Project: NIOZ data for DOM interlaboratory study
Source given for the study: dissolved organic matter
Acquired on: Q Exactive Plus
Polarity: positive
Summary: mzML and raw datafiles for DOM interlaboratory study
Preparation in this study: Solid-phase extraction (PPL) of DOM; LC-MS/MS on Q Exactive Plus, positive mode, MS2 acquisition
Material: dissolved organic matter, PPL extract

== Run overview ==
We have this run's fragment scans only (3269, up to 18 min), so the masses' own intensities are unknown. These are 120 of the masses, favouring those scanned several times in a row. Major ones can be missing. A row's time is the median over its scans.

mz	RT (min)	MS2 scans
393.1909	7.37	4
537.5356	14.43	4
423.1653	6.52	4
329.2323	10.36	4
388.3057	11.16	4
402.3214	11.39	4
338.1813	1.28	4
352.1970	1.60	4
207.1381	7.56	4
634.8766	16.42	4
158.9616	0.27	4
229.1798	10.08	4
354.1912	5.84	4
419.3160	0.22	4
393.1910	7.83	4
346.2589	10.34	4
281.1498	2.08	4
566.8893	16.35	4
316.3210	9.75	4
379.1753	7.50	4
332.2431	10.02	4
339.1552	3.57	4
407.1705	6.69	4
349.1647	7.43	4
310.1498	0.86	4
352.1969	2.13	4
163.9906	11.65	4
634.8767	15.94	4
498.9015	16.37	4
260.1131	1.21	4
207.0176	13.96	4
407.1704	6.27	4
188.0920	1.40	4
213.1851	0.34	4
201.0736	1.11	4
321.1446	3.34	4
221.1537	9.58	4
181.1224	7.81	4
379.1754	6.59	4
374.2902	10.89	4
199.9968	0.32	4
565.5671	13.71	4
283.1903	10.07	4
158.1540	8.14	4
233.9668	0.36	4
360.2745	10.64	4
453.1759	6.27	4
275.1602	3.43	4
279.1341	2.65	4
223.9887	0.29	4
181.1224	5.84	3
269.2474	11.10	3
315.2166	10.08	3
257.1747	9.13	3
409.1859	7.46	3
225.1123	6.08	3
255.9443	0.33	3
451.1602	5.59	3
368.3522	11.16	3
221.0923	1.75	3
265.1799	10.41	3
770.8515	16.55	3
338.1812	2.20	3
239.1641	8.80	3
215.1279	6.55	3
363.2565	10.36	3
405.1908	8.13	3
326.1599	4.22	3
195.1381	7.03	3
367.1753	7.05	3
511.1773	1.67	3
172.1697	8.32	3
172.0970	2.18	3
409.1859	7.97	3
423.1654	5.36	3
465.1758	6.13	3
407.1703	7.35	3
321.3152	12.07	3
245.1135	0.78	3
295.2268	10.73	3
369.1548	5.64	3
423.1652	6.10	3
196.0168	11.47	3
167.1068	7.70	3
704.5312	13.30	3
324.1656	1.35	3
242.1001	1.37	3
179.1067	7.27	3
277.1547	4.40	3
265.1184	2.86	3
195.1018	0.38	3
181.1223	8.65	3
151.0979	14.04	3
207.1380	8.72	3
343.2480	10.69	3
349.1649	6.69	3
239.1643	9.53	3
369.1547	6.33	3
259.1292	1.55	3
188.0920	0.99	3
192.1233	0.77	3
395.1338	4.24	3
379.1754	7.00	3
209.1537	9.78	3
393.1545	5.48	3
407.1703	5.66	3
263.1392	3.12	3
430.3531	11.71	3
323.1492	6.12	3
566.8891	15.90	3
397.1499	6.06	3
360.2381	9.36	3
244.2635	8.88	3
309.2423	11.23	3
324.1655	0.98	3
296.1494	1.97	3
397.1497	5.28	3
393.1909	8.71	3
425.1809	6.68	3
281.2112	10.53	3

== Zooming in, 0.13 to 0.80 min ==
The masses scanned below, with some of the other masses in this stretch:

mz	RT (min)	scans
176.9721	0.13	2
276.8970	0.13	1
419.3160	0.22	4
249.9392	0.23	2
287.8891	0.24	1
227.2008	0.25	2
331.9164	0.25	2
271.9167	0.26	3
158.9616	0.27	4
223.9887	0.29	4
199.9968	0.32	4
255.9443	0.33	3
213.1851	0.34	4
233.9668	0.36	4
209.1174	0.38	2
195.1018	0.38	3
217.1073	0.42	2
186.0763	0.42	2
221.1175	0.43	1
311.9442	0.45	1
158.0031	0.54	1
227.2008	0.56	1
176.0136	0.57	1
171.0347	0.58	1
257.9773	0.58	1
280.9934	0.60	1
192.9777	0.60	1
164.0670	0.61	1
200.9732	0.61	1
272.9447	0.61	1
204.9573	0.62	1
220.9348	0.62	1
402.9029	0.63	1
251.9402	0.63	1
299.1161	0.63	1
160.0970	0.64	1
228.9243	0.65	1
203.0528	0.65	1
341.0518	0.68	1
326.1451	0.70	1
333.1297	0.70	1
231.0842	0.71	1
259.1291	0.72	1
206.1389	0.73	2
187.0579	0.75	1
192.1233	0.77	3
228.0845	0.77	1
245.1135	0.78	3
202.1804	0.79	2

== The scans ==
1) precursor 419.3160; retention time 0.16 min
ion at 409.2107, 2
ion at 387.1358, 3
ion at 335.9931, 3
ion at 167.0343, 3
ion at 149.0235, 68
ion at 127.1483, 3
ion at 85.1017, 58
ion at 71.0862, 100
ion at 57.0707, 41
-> Best formula C26H42O4 as [M+H]+; not identified further.
Fragment ions: 149.0235 C8H5O3+; 85.1017 C6H13+; 71.0862 C5H11+; 57.0707 C4H9+

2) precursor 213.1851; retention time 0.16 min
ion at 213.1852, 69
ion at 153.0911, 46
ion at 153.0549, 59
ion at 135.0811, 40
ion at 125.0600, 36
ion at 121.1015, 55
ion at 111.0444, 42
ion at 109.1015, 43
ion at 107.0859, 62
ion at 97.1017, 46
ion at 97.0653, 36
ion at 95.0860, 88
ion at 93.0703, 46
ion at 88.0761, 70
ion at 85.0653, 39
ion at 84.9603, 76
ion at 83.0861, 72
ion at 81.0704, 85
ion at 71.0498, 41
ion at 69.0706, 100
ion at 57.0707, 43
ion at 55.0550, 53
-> C13H25O2+; most likely C13H24O2 as [M+H]+. No structure assigned. Estimated probability 0.98.
Fragment ions: 213.1852 C13H25O2+ precursor; 109.1015 C8H13+; 107.0859 C8H11+; 97.1017 C7H13+; 97.0653 C6H9O+; 95.0860 C7H11+; 93.0703 C7H9+; 85.0653 C5H9O+; 83.0861 C6H11+; 81.0704 C6H9+; 71.0498 C4H7O+; 69.0706 C5H9+; 57.0707 C4H9+; 55.0550 C4H7+

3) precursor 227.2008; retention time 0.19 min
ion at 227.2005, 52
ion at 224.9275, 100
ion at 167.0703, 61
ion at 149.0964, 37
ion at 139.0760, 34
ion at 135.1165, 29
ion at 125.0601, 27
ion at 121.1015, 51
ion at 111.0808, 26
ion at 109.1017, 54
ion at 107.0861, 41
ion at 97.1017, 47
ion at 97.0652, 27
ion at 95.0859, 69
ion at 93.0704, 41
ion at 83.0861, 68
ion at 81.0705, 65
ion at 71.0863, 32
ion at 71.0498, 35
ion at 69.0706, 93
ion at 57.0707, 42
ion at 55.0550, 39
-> C14H27O2+; most likely C14H26O2 as [M+H]+. No structure assigned. Estimated probability 0.97.
Fragment ions: 227.2005 C14H27O2+ precursor; 121.1015 C9H13+; 111.0808 C7H11O+; 109.1017 C8H13+; 107.0861 C8H11+; 97.1017 C7H13+; 97.0652 C6H9O+; 95.0859 C7H11+; 93.0704 C7H9+; 83.0861 C6H11+; 81.0705 C6H9+; 71.0863 C5H11+; 71.0498 C4H7O+; 69.0706 C5H9+; 57.0707 C4H9+; 55.0550 C4H7+

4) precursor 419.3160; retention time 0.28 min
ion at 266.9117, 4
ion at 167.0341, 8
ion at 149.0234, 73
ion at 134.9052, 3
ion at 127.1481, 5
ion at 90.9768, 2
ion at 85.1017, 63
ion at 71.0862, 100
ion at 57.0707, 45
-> Formula C26H42O4 ([M+H]+), rings plus double bonds: 6. No structure assigned.
Fragment ions: 167.0341 C8H7O4+; 149.0234 C8H5O3+; 127.1481 C9H19+; 85.1017 C6H13+; 71.0862 C5H11+; 57.0707 C4H9+

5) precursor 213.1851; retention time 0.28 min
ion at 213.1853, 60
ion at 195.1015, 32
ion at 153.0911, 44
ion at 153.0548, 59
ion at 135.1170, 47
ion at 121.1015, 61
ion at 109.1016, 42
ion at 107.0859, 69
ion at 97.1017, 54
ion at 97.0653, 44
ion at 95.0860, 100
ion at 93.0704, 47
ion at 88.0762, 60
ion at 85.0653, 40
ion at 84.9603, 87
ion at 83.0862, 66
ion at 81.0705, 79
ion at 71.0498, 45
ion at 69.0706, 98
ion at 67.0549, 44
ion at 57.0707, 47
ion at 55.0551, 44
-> C13H25O2+; most likely C13H24O2 as [M+H]+. No structure assigned. Estimated probability 0.98.
Fragment ions: 213.1853 C13H25O2+ precursor; 135.1170 C10H15+; 109.1016 C8H13+; 107.0859 C8H11+; 97.1017 C7H13+; 97.0653 C6H9O+; 95.0860 C7H11+; 93.0704 C7H9+; 85.0653 C5H9O+; 83.0862 C6H11+; 81.0705 C6H9+; 71.0498 C4H7O+; 69.0706 C5H9+; 67.0549 C5H7+; 57.0707 C4H9+; 55.0551 C4H7+

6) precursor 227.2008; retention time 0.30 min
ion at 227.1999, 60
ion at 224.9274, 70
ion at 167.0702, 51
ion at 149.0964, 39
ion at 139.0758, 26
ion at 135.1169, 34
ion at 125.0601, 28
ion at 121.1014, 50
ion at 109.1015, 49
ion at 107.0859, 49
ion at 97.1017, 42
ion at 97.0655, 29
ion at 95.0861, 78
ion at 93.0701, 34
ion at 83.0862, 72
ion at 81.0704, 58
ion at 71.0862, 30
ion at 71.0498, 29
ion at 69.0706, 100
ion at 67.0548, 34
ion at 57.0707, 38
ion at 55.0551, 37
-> C14H27O2+; most likely C14H26O2 as [M+H]+. No structure assigned. Estimated probability 0.98.
Fragment ions: 227.1999 C14H27O2+ precursor; 121.1014 C9H13+; 109.1015 C8H13+; 107.0859 C8H11+; 97.1017 C7H13+; 97.0655 C6H9O+; 95.0861 C7H11+; 93.0701 C7H9+; 83.0862 C6H11+; 81.0704 C6H9+; 71.0862 C5H11+; 71.0498 C4H7O+; 69.0706 C5H9+; 67.0548 C5H7+; 57.0707 C4H9+; 55.0551 C4H7+

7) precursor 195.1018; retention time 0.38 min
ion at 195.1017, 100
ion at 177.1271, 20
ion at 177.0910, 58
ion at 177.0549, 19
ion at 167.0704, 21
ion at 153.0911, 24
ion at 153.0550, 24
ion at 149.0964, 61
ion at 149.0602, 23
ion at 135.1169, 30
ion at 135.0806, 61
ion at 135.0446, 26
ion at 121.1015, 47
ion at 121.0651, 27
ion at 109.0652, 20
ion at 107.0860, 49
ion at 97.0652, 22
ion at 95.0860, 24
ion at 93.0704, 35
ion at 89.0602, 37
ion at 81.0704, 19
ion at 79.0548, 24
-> The ion is C11H15O3+. Estimated probability 1.00.
Fragment ions: 195.1017 C11H15O3+ precursor; 177.0910 C11H13O2+ loss of H2O; 167.0704 C9H11O3+ loss of C2H4; 153.0911 C9H13O2+ loss of C2H2O; 153.0550 C8H9O3+ loss of C3H6; 149.0964 C10H13O+ loss of CH2O2; 149.0602 C9H9O2+ loss of C2H6O; 135.0806 C9H11O+ loss of C2H4O2; 135.0446 C8H7O2+ loss of C3H8O; 121.1015 C9H13+ loss of C2H2O3; 121.0651 C8H9O+ loss of C3H6O2; 109.0652 C7H9O+ loss of C4H6O2; 107.0860 C8H11+ loss of C3H4O3; 97.0652 C6H9O+ loss of C5H6O2; 95.0860 C7H11+; 93.0704 C7H9+; 81.0704 C6H9+; 79.0548 C6H7+

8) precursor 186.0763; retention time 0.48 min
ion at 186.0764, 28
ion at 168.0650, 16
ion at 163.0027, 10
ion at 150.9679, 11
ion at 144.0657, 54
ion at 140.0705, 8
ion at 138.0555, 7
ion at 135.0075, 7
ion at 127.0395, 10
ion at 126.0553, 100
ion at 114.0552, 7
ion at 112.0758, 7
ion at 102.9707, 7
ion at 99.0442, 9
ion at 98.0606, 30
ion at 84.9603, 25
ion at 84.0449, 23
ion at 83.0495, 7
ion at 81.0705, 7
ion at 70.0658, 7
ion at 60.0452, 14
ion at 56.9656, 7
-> The ion is C8H12NO4+. Estimated probability 0.99.
Fragment ions: 186.0764 C8H12NO4+ precursor; 144.0657 C6H10NO3+ loss of C2H2O; 140.0705 C7H10NO2+ loss of CH2O2; 138.0555 C7H8NO2+ loss of CH4O2; 127.0395 C6H7O3+ loss of C2H5NO; 126.0553 C6H8NO2+ loss of C2H4O2; 114.0552 C5H8NO2+ loss of C3H4O2; 112.0758 C6H10NO+ loss of C2H2O3; 99.0442 C5H7O2+ loss of C3H5NO2; 98.0606 C5H8NO+ loss of C3H4O3; 84.0449 C4H6NO+; 83.0495 C5H7O+; 81.0705 C6H9+; 70.0658 C4H8N+; 60.0452 C2H6NO+

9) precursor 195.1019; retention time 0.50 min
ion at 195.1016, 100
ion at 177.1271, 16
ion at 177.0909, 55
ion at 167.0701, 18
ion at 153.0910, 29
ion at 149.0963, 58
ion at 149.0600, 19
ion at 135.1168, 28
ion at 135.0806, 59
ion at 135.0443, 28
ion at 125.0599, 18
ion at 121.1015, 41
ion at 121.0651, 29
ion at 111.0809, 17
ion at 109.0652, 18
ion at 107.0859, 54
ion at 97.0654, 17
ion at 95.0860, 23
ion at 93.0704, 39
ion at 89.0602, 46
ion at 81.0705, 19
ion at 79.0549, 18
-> The ion is C11H15O3+. Estimated probability 1.00.
Fragment ions: 195.1016 C11H15O3+ precursor; 177.0909 C11H13O2+ loss of H2O; 167.0701 C9H11O3+ loss of C2H4; 153.0910 C9H13O2+ loss of C2H2O; 149.0963 C10H13O+ loss of CH2O2; 149.0600 C9H9O2+ loss of C2H6O; 135.0806 C9H11O+ loss of C2H4O2; 135.0443 C8H7O2+ loss of C3H8O; 125.0599 C7H9O2+ loss of C4H6O; 121.1015 C9H13+ loss of C2H2O3; 121.0651 C8H9O+ loss of C3H6O2; 111.0809 C7H11O+ loss of C4H4O2; 109.0652 C7H9O+ loss of C4H6O2; 107.0859 C8H11+ loss of C3H4O3; 97.0654 C6H9O+ loss of C5H6O2; 95.0860 C7H11+; 93.0704 C7H9+; 81.0705 C6H9+; 79.0549 C6H7+

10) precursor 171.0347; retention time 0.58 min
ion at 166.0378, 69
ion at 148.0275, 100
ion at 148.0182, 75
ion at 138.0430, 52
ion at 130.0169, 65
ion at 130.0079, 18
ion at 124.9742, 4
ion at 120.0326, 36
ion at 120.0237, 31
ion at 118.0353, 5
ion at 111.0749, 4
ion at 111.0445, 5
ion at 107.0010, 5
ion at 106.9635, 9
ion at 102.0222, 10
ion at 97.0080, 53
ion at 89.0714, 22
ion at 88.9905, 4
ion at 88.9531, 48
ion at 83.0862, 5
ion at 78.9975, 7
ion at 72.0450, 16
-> No confident match or formula.

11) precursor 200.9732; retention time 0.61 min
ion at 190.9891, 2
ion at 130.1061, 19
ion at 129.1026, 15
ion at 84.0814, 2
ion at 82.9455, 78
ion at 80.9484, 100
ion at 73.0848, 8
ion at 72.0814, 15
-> Reads as inorganic or metal-containing ion. Estimated probability 0.80.

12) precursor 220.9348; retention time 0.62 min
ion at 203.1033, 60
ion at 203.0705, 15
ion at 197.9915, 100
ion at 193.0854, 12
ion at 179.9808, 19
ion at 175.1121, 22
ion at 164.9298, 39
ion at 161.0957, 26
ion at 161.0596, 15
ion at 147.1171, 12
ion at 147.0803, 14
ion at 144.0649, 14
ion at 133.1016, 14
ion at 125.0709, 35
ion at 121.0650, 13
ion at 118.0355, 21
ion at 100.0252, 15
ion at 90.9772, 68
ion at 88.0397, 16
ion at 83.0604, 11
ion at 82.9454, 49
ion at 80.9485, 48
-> Unassigned.

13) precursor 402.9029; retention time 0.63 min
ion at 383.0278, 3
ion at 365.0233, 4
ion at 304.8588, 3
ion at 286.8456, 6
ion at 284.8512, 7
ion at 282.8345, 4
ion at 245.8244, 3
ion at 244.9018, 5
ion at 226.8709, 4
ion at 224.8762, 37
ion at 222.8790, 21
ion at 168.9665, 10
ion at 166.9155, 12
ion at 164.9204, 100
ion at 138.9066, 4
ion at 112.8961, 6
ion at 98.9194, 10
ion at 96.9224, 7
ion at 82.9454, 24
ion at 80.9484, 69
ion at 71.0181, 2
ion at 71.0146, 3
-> Reads as inorganic or metal-containing ion. Estimated probability 0.80.

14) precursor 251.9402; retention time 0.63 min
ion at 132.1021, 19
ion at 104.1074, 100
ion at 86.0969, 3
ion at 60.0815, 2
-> Unknown.

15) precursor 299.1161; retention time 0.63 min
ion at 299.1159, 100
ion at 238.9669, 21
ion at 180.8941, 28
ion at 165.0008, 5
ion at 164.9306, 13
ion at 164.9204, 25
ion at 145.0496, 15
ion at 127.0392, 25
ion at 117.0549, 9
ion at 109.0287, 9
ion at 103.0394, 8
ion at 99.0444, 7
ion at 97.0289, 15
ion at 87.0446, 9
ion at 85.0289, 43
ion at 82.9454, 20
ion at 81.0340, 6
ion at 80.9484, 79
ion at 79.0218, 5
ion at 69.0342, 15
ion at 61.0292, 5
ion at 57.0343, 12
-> Low-mass fragments fit 127.0392 C6H7O3+, 117.0549 C5H9O3+, 109.0287 C6H5O2+, 103.0394 C4H7O3+, 99.0444 C5H7O2+, 97.0289 C5H5O2+, 87.0446 C4H7O2+, 85.0289 C4H5O2+, 81.0340 C5H5O+, 69.0342 C4H5O+.

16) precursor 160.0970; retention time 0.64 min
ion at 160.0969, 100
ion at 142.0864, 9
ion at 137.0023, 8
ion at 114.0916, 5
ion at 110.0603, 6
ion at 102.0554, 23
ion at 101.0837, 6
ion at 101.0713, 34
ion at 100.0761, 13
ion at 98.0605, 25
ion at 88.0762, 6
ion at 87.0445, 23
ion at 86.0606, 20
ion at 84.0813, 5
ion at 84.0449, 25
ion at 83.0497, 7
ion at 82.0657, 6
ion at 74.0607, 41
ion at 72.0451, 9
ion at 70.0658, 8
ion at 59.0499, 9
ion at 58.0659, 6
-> The ion is C7H14NO3+. Estimated probability 1.00.
Fragment ions: 160.0969 C7H14NO3+ precursor; 142.0864 C7H12NO2+ loss of H2O; 114.0916 C6H12NO+ loss of CH2O2; 110.0603 C6H8NO+; 102.0554 C4H8NO2+ loss of C3H6O; 100.0761 C5H10NO+ loss of C2H4O2; 98.0605 C5H8NO+ loss of C2H6O2; 88.0762 C4H10NO+ loss of C3H4O2; 87.0445 C4H7O2+ loss of C3H7NO; 86.0606 C4H8NO+ loss of C3H6O2; 84.0813 C5H10N+ loss of C2H4O3; 84.0449 C4H6NO+ loss of C3H8O2; 83.0497 C5H7O+ loss of C2H7NO2; 82.0657 C5H8N+ loss of C2H6O3; 74.0607 C3H8NO+ loss of C4H6O2; 72.0451 C3H6NO+ loss of C4H8O2; 70.0658 C4H8N+ loss of C3H6O3; 59.0499 C3H7O+; 58.0659 C3H8N+

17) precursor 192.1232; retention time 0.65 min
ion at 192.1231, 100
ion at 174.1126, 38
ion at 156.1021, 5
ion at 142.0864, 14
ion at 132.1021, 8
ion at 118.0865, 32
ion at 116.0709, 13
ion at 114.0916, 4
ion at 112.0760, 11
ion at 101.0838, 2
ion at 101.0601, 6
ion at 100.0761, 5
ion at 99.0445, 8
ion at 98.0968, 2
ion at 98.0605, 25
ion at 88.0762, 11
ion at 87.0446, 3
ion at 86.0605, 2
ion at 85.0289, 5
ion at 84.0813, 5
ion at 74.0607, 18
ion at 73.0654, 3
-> C8H18NO4+; most likely C8H17NO4 as [M+H]+. No structure assigned. Estimated probability 0.92.
Fragment ions: 192.1231 C8H18NO4+ precursor; 174.1126 C8H16NO3+ loss of H2O; 156.1021 C8H14NO2+ loss of 2 H2O; 142.0864 C7H12NO2+; 132.1021 C6H14NO2+ loss of C2H4O2; 118.0865 C5H12NO2+ loss of C3H6O2; 116.0709 C5H10NO2+ loss of C3H8O2; 114.0916 C6H12NO+ loss of C2H6O3; 112.0760 C6H10NO+; 101.0601 C5H9O2+ loss of C3H9NO2; 100.0761 C5H10NO+ loss of C3H8O3; 99.0445 C5H7O2+; 98.0968 C6H12N+ loss of C2H6O4; 98.0605 C5H8NO+; 88.0762 C4H10NO+; 87.0446 C4H7O2+; 86.0605 C4H8NO+; 85.0289 C4H5O2+; 84.0813 C5H10N+; 74.0607 C3H8NO+; 73.0654 C4H9O+

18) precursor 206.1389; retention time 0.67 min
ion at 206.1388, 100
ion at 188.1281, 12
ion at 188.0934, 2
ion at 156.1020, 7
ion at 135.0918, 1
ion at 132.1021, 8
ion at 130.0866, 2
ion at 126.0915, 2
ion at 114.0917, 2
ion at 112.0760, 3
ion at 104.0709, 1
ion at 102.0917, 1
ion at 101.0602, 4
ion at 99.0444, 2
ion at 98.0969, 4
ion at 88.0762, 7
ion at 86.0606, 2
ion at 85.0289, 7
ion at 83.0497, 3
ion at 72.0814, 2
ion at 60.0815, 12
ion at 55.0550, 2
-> The ion is C9H20NO4+. Estimated probability 1.00.
Structure candidates for C9H19NO4 [M+H]+, most likely first: 4-(dimethylamino)-2-methoxy-6-methyloxane-3,5-diol, COC1OC(C)C(O)C(N(C)C)C1O (4%); 5-(dimethylamino)-2-methoxy-6-methyloxane-3,4-diol, COC1OC(C)C(N(C)C)C(O)C1O (4%); COC1C(O)OC(C)C(O)C1N(C)C (in silico) (3%); something else (89%)
Fragment ions: 206.1388 C9H20NO4+ precursor; 188.1281 C9H18NO3+ loss of H2O; 156.1020 C8H14NO2+; 132.1021 C6H14NO2+ loss of C3H6O2; 130.0866 C6H12NO2+ loss of C3H8O2; 126.0915 C7H12NO+; 114.0917 C6H12NO+ loss of C3H8O3; 112.0760 C6H10NO+; 104.0709 C4H10NO2+; 102.0917 C5H12NO+; 101.0602 C5H9O2+; 99.0444 C5H7O2+; 98.0969 C6H12N+; 88.0762 C4H10NO+; 86.0606 C4H8NO+; 85.0289 C4H5O2+; 83.0497 C5H7O+; 72.0814 C4H10N+; 60.0815 C3H10N+; 55.0550 C4H7+

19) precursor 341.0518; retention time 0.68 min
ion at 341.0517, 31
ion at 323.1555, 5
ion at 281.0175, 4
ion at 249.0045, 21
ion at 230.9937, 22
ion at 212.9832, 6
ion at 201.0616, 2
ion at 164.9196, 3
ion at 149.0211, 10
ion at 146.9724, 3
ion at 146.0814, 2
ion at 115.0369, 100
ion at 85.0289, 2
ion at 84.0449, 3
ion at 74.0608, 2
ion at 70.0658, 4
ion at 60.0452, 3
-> [M+Na]+ of C9H18O10S; a weak lead is O=S(=O)(O)CC1OC(OCC(O)CO)C(O)C(O)C1O or something close to it. Estimated probability 0.69. Class: Glycerolipids.
Fragment ions: 341.0517 C9H18NaO10S+ precursor; 249.0045 C6H10NaO7S+ loss of C3H8O3; 115.0369 C3H8NaO3+

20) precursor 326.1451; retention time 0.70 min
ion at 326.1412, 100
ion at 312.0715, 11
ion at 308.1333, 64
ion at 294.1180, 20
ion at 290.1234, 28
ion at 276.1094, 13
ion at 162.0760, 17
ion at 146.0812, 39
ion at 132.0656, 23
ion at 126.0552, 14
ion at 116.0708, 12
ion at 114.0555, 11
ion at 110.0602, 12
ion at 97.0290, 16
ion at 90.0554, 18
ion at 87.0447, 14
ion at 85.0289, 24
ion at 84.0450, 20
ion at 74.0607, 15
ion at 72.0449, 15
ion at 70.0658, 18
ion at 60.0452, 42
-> Mass differences fit C6H12O6 to 146.0812. Low-mass fragments fit 146.0812 C6H12NO3+, 132.0656 C5H10NO3+, 126.0552 C6H8NO2+, 116.0708 C5H10NO2+, 114.0555 C5H8NO2+, 110.0602 C6H8NO+, 97.0290 C5H5O2+, 90.0554 C3H8NO2+, 87.0447 C4H7O2+, 85.0289 C4H5O2+, 84.0450 C4H6NO+, 74.0607 C3H8NO+, 72.0449 C3H6NO+. Commonly read as 84.0450 (glutamate or glutamine fragment), though other structures fit.

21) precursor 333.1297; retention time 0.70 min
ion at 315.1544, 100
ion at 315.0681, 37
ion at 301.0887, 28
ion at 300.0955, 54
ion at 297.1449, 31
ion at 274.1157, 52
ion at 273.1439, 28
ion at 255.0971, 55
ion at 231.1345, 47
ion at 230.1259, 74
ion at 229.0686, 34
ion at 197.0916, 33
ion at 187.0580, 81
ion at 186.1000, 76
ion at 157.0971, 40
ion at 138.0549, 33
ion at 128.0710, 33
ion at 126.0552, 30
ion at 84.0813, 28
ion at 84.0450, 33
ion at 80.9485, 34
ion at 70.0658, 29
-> Mass differences fit C6H8O6 to 157.0971. Low-mass fragments fit 128.0710 C6H10NO2+, 126.0552 C6H8NO2+, 84.0813 C5H10N+, 84.0450 C4H6NO+, 70.0658 C4H8N+. Commonly read as 84.0813 (lysine or pipecolate immonium), 84.0450 (glutamate or glutamine fragment), 70.0658 (proline immonium), though other structures fit.

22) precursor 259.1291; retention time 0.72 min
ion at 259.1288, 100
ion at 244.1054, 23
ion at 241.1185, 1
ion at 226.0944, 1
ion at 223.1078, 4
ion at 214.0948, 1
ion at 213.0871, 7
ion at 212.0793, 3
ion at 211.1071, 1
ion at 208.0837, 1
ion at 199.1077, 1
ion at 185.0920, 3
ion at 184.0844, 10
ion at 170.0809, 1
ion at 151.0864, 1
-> C11H19N2O5+; most likely C11H18N2O5 as [M+H]+. No structure assigned. Estimated probability 1.00.
Structure candidates for C11H18N2O5 [M+H]+, most likely first: aplysiapalythine C, CN=C1CC(O)(CO)CC(NCC(=O)O)=C1OC (29%); COC1=C(NC=C(O)CO)CC(O)(CO)CC1=N (in silico) (6%); something else (65%)
Fragment ions: 259.1288 C11H19N2O5+ precursor; 244.1054 C10H16N2O5+•; 241.1185 C11H17N2O4+ loss of H2O; 223.1078 C11H15N2O3+ loss of 2 H2O; 213.0871 C9H13N2O4+ loss of C2H6O; 212.0793 C9H12N2O4+•; 199.1077 C9H15N2O3+ loss of C2H4O2; 185.0920 C8H13N2O3+ loss of C3H6O2; 184.0844 C8H12N2O3+•; 170.0809 C8H12NO3+ loss of C3H7NO2; 151.0864 C8H11N2O+

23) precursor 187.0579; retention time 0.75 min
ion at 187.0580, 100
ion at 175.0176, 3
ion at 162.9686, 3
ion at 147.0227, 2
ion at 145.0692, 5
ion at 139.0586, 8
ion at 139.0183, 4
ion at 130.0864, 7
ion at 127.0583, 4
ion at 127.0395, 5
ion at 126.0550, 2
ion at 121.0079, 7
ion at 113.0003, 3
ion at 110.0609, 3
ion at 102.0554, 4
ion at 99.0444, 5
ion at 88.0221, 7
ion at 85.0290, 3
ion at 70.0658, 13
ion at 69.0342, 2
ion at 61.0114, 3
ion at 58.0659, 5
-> No annotation.

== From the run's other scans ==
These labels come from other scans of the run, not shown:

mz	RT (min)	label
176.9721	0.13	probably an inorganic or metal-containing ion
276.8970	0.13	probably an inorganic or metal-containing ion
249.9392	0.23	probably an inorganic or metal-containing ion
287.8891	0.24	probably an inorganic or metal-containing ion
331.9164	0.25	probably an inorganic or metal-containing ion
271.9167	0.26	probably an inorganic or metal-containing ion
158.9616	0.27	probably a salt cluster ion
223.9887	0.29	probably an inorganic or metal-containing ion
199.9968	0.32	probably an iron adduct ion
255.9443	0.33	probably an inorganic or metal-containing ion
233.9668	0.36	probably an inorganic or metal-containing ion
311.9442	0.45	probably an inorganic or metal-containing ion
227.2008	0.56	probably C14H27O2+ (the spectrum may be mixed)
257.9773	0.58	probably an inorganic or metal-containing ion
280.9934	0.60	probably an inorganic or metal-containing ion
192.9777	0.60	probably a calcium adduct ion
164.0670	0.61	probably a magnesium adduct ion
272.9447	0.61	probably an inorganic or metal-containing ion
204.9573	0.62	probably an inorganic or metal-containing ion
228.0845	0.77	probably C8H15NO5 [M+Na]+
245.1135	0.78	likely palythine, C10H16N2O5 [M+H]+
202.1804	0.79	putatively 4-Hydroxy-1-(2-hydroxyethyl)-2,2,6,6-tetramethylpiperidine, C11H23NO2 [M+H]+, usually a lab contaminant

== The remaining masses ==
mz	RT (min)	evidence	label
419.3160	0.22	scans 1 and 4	probably C26H42O4 [M+H]+
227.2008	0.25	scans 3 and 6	probably C14H26O2 [M+H]+
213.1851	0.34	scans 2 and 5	probably C13H24O2 [M+H]+
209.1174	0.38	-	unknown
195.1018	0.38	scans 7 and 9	C11H15O3+
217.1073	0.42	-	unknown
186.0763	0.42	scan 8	C8H12NO4+
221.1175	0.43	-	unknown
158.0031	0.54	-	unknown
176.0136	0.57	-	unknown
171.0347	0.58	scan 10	unknown
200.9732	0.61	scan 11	probably an inorganic or metal-containing ion
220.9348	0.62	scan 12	unknown
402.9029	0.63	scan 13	probably an inorganic or metal-containing ion
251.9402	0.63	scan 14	unknown
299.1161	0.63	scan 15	unknown
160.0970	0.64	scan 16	C7H14NO3+
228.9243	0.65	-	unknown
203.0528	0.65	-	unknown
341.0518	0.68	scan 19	tentatively O=S(=O)(O)CC1OC(OCC(O)CO)C(O)C(O)C1O or an isomer, C9H18O10S [M+Na]+
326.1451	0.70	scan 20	unknown
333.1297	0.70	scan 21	unknown
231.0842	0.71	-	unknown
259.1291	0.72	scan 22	probably C11H18N2O5 [M+H]+
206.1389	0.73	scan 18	C9H20NO4+
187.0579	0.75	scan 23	unknown
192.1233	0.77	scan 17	probably C8H17NO4 [M+H]+